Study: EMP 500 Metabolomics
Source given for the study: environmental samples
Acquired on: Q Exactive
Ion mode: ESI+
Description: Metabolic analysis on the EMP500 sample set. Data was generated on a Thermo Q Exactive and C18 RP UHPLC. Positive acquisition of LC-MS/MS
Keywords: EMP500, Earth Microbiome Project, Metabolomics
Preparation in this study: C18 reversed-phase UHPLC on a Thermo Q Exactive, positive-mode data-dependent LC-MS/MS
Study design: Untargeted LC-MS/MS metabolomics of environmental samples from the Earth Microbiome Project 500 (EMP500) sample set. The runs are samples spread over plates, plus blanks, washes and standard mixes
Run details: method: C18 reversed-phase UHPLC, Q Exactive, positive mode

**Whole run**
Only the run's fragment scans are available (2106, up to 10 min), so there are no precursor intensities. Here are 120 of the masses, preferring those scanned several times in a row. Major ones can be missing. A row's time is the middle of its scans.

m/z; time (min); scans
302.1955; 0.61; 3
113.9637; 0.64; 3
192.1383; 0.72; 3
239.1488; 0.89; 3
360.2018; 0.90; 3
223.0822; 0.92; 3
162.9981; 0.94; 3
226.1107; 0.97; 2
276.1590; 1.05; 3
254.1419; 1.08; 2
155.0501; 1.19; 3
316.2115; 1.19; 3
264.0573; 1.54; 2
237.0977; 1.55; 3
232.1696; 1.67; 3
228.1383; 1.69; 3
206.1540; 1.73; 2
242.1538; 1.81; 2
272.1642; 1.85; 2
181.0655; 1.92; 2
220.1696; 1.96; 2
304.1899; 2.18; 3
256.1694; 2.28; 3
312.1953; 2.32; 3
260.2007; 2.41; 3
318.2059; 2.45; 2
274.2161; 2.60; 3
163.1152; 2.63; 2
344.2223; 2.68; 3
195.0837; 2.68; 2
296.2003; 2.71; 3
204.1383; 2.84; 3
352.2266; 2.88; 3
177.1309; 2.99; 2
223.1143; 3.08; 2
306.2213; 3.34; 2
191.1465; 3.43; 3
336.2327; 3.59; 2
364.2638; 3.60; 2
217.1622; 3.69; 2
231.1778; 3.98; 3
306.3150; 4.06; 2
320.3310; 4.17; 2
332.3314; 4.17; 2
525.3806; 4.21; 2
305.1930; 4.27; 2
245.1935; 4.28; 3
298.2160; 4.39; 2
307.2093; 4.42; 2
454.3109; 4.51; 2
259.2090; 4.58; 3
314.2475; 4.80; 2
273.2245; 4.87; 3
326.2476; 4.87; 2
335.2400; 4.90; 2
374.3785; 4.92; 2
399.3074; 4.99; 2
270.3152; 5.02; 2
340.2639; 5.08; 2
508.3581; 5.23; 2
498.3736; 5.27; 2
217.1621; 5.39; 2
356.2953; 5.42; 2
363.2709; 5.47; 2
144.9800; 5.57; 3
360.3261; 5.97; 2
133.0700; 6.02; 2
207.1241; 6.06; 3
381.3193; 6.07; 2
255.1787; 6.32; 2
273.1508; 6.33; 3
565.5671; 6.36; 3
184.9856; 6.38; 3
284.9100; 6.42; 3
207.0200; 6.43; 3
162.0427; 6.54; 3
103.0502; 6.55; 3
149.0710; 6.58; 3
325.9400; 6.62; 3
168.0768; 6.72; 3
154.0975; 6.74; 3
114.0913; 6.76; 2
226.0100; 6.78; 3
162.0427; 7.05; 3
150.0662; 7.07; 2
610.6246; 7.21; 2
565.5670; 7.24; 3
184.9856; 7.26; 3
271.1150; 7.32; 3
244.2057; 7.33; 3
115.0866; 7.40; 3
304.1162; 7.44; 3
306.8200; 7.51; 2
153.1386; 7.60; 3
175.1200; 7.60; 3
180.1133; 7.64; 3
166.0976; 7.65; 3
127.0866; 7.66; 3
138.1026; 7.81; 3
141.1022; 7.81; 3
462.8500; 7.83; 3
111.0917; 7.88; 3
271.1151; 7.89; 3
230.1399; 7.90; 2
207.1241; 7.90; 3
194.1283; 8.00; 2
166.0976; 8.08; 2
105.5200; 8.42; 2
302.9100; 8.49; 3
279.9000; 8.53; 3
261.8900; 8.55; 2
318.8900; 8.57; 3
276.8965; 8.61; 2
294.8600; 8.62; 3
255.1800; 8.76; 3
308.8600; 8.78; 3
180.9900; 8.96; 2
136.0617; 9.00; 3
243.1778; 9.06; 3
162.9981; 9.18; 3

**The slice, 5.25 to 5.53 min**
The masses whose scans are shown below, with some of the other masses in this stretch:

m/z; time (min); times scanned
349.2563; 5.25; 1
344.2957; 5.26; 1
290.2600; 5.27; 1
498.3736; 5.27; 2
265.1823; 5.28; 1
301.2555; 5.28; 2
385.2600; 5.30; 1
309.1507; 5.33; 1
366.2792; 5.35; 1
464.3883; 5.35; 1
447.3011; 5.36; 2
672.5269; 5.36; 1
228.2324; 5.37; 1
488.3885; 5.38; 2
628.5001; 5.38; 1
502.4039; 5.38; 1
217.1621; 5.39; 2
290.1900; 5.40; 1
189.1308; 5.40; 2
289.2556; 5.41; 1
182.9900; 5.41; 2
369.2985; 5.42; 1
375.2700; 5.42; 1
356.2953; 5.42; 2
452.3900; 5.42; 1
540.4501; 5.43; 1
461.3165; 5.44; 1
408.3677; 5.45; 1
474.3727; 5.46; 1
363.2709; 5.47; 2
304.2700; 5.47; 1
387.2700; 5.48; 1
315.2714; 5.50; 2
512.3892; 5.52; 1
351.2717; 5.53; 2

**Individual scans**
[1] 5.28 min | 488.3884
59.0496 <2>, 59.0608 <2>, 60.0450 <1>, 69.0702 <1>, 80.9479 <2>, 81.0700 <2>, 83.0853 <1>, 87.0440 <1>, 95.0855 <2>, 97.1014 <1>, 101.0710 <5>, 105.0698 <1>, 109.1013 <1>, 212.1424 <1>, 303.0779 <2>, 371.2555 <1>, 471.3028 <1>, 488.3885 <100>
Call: Fragments with one fitting formula: 109.1013 C8H13+, 105.0698 C8H9+, 101.0710 C4H9N2O+, 97.1014 C7H13+, 95.0855 C7H11+, 87.0440 C4H7O2+, 83.0853 C6H11+, 81.0700 C6H9+, 69.0702 C5H9+, 60.0450 C2H6NO+, 59.0608 C2H7N2+, 59.0496 C3H7O+. No confident formula. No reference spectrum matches.

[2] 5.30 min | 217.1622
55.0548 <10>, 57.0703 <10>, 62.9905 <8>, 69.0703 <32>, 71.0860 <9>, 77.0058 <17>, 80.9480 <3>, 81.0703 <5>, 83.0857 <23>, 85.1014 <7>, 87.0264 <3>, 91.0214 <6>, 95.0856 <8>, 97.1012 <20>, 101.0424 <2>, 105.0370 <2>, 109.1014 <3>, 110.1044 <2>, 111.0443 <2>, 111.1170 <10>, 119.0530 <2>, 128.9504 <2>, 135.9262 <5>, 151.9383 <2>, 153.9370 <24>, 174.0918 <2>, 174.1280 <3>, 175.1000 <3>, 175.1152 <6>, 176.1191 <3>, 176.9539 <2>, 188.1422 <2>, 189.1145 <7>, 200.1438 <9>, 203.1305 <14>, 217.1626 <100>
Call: Likely formula C12H24OS ([M+H]+, ion C12H25OS+). (p = 0.85).
Structure candidates for C12H24OS [M+H]+, most likely first:
- 15% CCCCCCCCCCCC=S=O (in silico)
- 85% none of these
Peaks:
- 217.1626: C12H25OS+ (precursor)
- 175.1152: C9H19OS+ (loss of C3H6)
- 119.0530: C5H11OS+ (loss of C7H14)
- 111.1170: C8H15+
- 109.1014: C8H13+
- 105.0370: C4H9OS+
- 101.0424: C5H9S+
- 97.1012: C7H13+
- 95.0856: C7H11+
- 91.0214: C3H7OS+
- 87.0264: C4H7S+
- 85.1014: C6H13+
- 83.0857: C6H11+
- 81.0703: C6H9+
- 77.0058: C2H5OS+
- 71.0860: C5H11+
- 69.0703: C5H9+
- 62.9905: CH3OS+
- 57.0703: C4H9+
- 55.0548: C4H7+

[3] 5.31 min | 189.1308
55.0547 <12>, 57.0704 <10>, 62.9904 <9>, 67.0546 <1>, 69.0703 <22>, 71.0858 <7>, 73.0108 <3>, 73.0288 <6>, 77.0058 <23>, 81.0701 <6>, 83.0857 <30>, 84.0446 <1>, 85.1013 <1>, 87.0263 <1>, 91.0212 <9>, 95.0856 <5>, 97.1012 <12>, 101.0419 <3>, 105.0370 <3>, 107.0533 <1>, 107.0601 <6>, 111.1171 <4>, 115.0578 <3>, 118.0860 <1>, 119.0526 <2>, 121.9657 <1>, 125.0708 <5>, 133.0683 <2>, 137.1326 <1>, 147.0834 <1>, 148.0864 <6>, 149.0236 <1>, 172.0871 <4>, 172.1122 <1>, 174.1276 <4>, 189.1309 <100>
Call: Likely formula C10H20OS ([M+H]+, ion C10H21OS+). (p = 0.90).
Peaks:
- 189.1309: C10H21OS+ (precursor)
- 133.0683: C6H13OS+ (loss of C4H8)
- 119.0526: C5H11OS+ (loss of C5H10)
- 115.0578: C6H11S+ (loss of C4H10O)
- 111.1171: C8H15+ (loss of C2H6OS)
- 105.0370: C4H9OS+ (loss of C6H12)
- 101.0419: C5H9S+ (loss of C5H12O)
- 97.1012: C7H13+ (loss of C3H8OS)
- 95.0856: C7H11+
- 91.0212: C3H7OS+ (loss of C7H14)
- 87.0263: C4H7S+
- 83.0857: C6H11+
- 81.0701: C6H9+
- 77.0058: C2H5OS+
- 73.0108: C3H5S+
- 71.0858: C5H11+
- 69.0703: C5H9+
- 62.9904: CH3OS+
- 57.0704: C4H9+
- 55.0547: C4H7+

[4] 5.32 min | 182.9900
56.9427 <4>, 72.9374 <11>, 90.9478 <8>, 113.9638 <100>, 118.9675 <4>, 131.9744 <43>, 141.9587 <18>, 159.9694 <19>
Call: Reads as inorganic or metal-containing ion. (p = 0.80)

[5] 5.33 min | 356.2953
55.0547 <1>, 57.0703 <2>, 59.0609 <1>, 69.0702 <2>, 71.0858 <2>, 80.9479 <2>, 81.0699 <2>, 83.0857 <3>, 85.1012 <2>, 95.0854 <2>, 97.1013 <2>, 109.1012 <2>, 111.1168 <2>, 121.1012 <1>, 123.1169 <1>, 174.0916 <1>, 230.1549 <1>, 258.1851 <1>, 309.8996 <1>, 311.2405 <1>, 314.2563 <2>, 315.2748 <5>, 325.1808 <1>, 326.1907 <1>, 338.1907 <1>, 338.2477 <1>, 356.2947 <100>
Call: Fragments with one fitting formula: 123.1169 C9H15+, 121.1012 C9H13+, 111.1168 C8H15+, 109.1012 C8H13+, 97.1013 C7H13+, 95.0854 C7H11+, 85.1012 C6H13+, 83.0857 C6H11+, 81.0699 C6H9+, 71.0858 C5H11+, 69.0702 C5H9+, 59.0609 C2H7N2+, 57.0703 C4H9+, 55.0547 C4H7+. No confident formula. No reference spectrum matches.

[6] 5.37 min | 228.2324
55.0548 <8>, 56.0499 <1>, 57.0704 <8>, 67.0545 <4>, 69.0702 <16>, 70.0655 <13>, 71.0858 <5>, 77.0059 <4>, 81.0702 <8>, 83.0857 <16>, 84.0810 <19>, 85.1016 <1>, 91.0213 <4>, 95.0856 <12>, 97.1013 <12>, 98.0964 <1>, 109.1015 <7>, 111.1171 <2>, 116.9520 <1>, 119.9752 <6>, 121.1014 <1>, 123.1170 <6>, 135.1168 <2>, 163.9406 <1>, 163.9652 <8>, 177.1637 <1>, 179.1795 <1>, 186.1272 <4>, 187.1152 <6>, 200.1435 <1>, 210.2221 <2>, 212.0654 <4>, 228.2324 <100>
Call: Likely formula C14H29NO ([M+H]+, ion C14H30NO+). (p = 0.86).
Peaks:
- 228.2324: C14H30NO+ (precursor)
- 210.2221: C14H28N+ (loss of H2O)
- 179.1795: C13H23+
- 123.1170: C9H15+
- 121.1014: C9H13+
- 111.1171: C8H15+
- 109.1015: C8H13+
- 98.0964: C6H12N+
- 97.1013: C7H13+
- 95.0856: C7H11+
- 85.1016: C6H13+
- 84.0810: C5H10N+
- 83.0857: C6H11+
- 81.0702: C6H9+
- 71.0858: C5H11+
- 70.0655: C4H8N+
- 69.0702: C5H9+
- 67.0545: C5H7+
- 57.0704: C4H9+
- 55.0548: C4H7+

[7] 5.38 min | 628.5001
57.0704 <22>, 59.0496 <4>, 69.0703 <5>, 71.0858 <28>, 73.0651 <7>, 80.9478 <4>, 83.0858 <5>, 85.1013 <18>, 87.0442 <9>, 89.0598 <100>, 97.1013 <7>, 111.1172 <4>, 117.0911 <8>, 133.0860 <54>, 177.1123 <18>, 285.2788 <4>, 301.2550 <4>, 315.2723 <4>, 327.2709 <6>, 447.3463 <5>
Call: Level 3: related to the [M+NH4]+ ion of Polidocanol, CCCCCCCCCCCCOCCOCCOCCOCCOCCOCCOCCOCCOCCO, with +C2H4 (+28.0313 Da). 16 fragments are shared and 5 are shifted. Ion C32H70NO10+, neutral C32H66O10. Reads as C2H4 more (chain two carbons longer, or two methyls). Treat the relationship as a lead only.
Peaks:
- 285.2788: C18H37O2+
- 177.1123: C8H17O4+
- 133.0860: C6H13O3+
- 117.0911: C6H13O2+
- 111.1172: C8H15+
- 97.1013: C7H13+
- 89.0598: C4H9O2+
- 87.0442: C4H7O2+
- 85.1013: C6H13+
- 83.0858: C6H11+
- 73.0651: C4H9O+
- 71.0858: C5H11+
- 69.0703: C5H9+
- 57.0704: C4H9+

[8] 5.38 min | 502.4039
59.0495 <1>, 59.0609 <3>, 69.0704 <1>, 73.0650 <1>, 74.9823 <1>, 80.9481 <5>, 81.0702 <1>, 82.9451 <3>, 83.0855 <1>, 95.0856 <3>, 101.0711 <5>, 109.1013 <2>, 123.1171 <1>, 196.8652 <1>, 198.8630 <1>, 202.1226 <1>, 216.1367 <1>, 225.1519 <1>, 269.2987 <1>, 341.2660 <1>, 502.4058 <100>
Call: Fragments with one fitting formula: 123.1171 C9H15+, 109.1013 C8H13+, 101.0711 C4H9N2O+, 95.0856 C7H11+, 83.0855 C6H11+, 81.0702 C6H9+, 73.0650 C4H9O+, 69.0704 C5H9+, 59.0609 C2H7N2+, 59.0495 C3H7O+. No confident formula. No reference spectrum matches.

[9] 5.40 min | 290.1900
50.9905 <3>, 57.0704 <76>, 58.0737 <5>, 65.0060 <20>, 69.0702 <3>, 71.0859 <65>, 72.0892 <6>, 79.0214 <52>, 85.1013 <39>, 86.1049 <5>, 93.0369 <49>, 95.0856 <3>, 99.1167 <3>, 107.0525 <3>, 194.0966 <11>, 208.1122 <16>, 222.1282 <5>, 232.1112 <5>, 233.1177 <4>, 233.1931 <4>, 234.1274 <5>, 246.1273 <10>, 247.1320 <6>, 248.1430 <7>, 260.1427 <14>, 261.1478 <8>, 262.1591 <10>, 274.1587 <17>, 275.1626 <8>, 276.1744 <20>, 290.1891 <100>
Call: Precursor loses C2H4 to 262.1591. Fragments with one fitting formula: 85.1013 C6H13+, 71.0859 C5H11+, 57.0704 C4H9+. Candidate ion formulas, none certain: C13H28N3O2S+, score 0.32. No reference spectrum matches.

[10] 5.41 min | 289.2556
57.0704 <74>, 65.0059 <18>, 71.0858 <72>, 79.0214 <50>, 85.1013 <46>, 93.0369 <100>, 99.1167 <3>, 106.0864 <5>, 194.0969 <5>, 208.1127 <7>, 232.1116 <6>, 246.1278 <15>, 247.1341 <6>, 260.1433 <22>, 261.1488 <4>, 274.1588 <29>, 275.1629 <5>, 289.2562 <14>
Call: Fragments with one fitting formula: 85.1013 C6H13+, 71.0858 C5H11+, 57.0704 C4H9+. Candidate ion formulas, none certain: C17H37OS+, score 0.08. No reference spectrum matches.

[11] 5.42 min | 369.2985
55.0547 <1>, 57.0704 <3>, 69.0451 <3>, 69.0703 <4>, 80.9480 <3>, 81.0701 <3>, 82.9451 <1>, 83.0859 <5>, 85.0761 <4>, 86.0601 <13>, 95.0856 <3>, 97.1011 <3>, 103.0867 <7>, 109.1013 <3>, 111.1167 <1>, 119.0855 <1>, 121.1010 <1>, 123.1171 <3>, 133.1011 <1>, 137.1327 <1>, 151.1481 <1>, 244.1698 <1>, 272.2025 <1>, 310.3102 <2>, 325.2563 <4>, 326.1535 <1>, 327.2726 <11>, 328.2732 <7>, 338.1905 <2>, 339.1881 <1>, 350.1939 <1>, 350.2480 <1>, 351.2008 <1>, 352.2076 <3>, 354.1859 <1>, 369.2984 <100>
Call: Ion formula probably C22H41O4+. A better scan would help confirm this.

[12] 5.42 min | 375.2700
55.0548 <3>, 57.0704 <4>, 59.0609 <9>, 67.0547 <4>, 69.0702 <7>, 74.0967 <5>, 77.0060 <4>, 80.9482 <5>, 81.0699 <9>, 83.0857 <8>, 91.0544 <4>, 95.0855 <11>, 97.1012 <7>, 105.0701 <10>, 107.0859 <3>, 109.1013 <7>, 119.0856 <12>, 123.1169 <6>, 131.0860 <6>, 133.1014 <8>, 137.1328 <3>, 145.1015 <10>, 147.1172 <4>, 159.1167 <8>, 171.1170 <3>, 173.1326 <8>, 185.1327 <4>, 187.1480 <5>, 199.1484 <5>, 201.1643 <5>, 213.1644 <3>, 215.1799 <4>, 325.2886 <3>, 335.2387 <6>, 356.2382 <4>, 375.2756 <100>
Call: Fragments with one fitting formula: 173.1326 C13H17+, 171.1170 C13H15+, 159.1167 C12H15+, 147.1172 C11H15+, 145.1015 C11H13+, 137.1328 C10H17+, 133.1014 C10H13+, 131.0860 C10H11+, 123.1169 C9H15+, 119.0856 C9H11+, 109.1013 C8H13+, 107.0859 C8H11+, 105.0701 C8H9+, 97.1012 C7H13+, 95.0855 C7H11+, 91.0544 C7H7+, 83.0857 C6H11+, 81.0699 C6H9+, 74.0967 C4H12N+, 69.0702 C5H9+, 67.0547 C5H7+, 59.0609 C2H7N2+, 57.0704 C4H9+, 55.0548 C4H7+. Possible markers: 91.0544 (benzyl or tropylium). No confident formula. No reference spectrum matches.

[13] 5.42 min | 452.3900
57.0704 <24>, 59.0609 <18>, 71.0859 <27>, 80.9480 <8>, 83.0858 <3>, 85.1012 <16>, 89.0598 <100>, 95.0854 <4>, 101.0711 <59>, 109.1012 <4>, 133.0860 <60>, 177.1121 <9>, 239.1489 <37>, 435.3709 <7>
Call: Fragments with one fitting formula: 101.0711 C4H9N2O+, 89.0598 C4H9O2+, 85.1012 C6H13+, 71.0859 C5H11+, 59.0609 C2H7N2+, 57.0704 C4H9+. Possible markers: 89.0598 (polyethylene glycol unit). No confident formula. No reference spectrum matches.

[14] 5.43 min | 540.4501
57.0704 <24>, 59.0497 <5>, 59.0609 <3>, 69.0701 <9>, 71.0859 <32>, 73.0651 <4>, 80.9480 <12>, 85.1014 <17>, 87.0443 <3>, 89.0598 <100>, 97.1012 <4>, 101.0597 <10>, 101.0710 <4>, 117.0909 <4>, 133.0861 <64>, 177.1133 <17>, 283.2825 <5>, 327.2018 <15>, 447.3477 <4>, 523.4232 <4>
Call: [M+NH4]+ of C28H58O8; a weak lead is CCCCCCCCCCCCCCOCCOCCOCCOCCOCCOCCOCCO or something close to it. (p = 0.60).
Peaks:
- 523.4232: C28H59O8+ (loss of NH3)
- 327.2018: C14H31O8+
- 117.0909: C6H13O2+
- 101.0597: C5H9O2+
- 85.1014: C6H13+
- 71.0859: C5H11+
- 69.0701: C5H9+
- 59.0497: C3H7O+
- 57.0704: C4H9+

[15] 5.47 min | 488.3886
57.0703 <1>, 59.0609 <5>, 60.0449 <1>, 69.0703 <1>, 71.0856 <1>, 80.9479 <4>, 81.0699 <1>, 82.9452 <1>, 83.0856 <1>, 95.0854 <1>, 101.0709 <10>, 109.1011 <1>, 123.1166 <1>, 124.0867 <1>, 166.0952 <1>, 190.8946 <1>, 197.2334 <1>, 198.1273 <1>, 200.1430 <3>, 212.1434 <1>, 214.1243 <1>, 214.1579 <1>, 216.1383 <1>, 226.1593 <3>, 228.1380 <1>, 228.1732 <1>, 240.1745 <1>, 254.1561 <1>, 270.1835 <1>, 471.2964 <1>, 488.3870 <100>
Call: Fragments with one fitting formula: 124.0867 C6H10N3+, 123.1166 C9H15+, 109.1011 C8H13+, 101.0709 C4H9N2O+, 95.0854 C7H11+, 83.0856 C6H11+, 81.0699 C6H9+, 71.0856 C5H11+, 69.0703 C5H9+, 60.0449 C2H6NO+, 59.0609 C2H7N2+, 57.0703 C4H9+. No confident formula. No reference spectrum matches.

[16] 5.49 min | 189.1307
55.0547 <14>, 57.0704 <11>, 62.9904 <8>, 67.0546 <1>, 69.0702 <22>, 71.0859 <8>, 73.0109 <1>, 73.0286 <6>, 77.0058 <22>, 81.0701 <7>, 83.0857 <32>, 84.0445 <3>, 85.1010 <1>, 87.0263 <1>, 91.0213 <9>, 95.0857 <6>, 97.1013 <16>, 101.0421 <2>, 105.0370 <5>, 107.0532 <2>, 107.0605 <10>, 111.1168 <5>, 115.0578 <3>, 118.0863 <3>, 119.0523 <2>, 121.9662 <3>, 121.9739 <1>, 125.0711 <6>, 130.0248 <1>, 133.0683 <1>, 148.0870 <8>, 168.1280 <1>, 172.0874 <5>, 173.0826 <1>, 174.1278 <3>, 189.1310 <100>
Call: Likely formula C10H20OS ([M+H]+, ion C10H21OS+). (p = 0.90).
Peaks:
- 189.1310: C10H21OS+ (precursor)
- 119.0523: C5H11OS+ (loss of C5H10)
- 115.0578: C6H11S+ (loss of C4H10O)
- 111.1168: C8H15+ (loss of C2H6OS)
- 107.0532: C4H11OS+ (loss of C6H10)
- 105.0370: C4H9OS+ (loss of C6H12)
- 101.0421: C5H9S+ (loss of C5H12O)
- 97.1013: C7H13+ (loss of C3H8OS)
- 95.0857: C7H11+
- 91.0213: C3H7OS+ (loss of C7H14)
- 87.0263: C4H7S+
- 85.1010: C6H13+
- 83.0857: C6H11+
- 81.0701: C6H9+
- 77.0058: C2H5OS+
- 73.0109: C3H5S+
- 71.0859: C5H11+
- 69.0702: C5H9+
- 62.9904: CH3OS+
- 57.0704: C4H9+
- 55.0547: C4H7+

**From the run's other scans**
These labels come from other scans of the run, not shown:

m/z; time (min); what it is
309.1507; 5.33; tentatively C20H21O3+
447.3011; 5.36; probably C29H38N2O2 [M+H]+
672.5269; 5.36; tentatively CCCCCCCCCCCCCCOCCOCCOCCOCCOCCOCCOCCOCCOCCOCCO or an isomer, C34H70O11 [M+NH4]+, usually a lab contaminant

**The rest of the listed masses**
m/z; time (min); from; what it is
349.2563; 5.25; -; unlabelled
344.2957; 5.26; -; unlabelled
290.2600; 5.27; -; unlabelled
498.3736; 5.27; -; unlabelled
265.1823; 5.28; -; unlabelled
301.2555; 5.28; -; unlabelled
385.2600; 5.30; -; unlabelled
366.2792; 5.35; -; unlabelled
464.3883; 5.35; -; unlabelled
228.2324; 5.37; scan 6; probably C14H29NO [M+H]+
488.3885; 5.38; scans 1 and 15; unlabelled
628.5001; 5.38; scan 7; probably C32H66O10 [M+NH4]+
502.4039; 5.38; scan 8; unlabelled
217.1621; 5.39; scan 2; probably C12H24OS [M+H]+
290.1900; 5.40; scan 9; unlabelled
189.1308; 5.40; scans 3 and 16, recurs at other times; probably C10H20OS [M+H]+ (perhaps background, or a peak's tail)
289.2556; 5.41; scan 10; unlabelled
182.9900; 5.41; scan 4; probably an inorganic or metal-containing ion
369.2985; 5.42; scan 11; tentatively C22H41O4+
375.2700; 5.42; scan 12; unlabelled
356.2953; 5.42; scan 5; unlabelled
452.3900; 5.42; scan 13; unlabelled
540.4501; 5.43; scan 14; tentatively CCCCCCCCCCCCCCOCCOCCOCCOCCOCCOCCOCCO or an isomer, C28H58O8 [M+NH4]+, usually a lab contaminant
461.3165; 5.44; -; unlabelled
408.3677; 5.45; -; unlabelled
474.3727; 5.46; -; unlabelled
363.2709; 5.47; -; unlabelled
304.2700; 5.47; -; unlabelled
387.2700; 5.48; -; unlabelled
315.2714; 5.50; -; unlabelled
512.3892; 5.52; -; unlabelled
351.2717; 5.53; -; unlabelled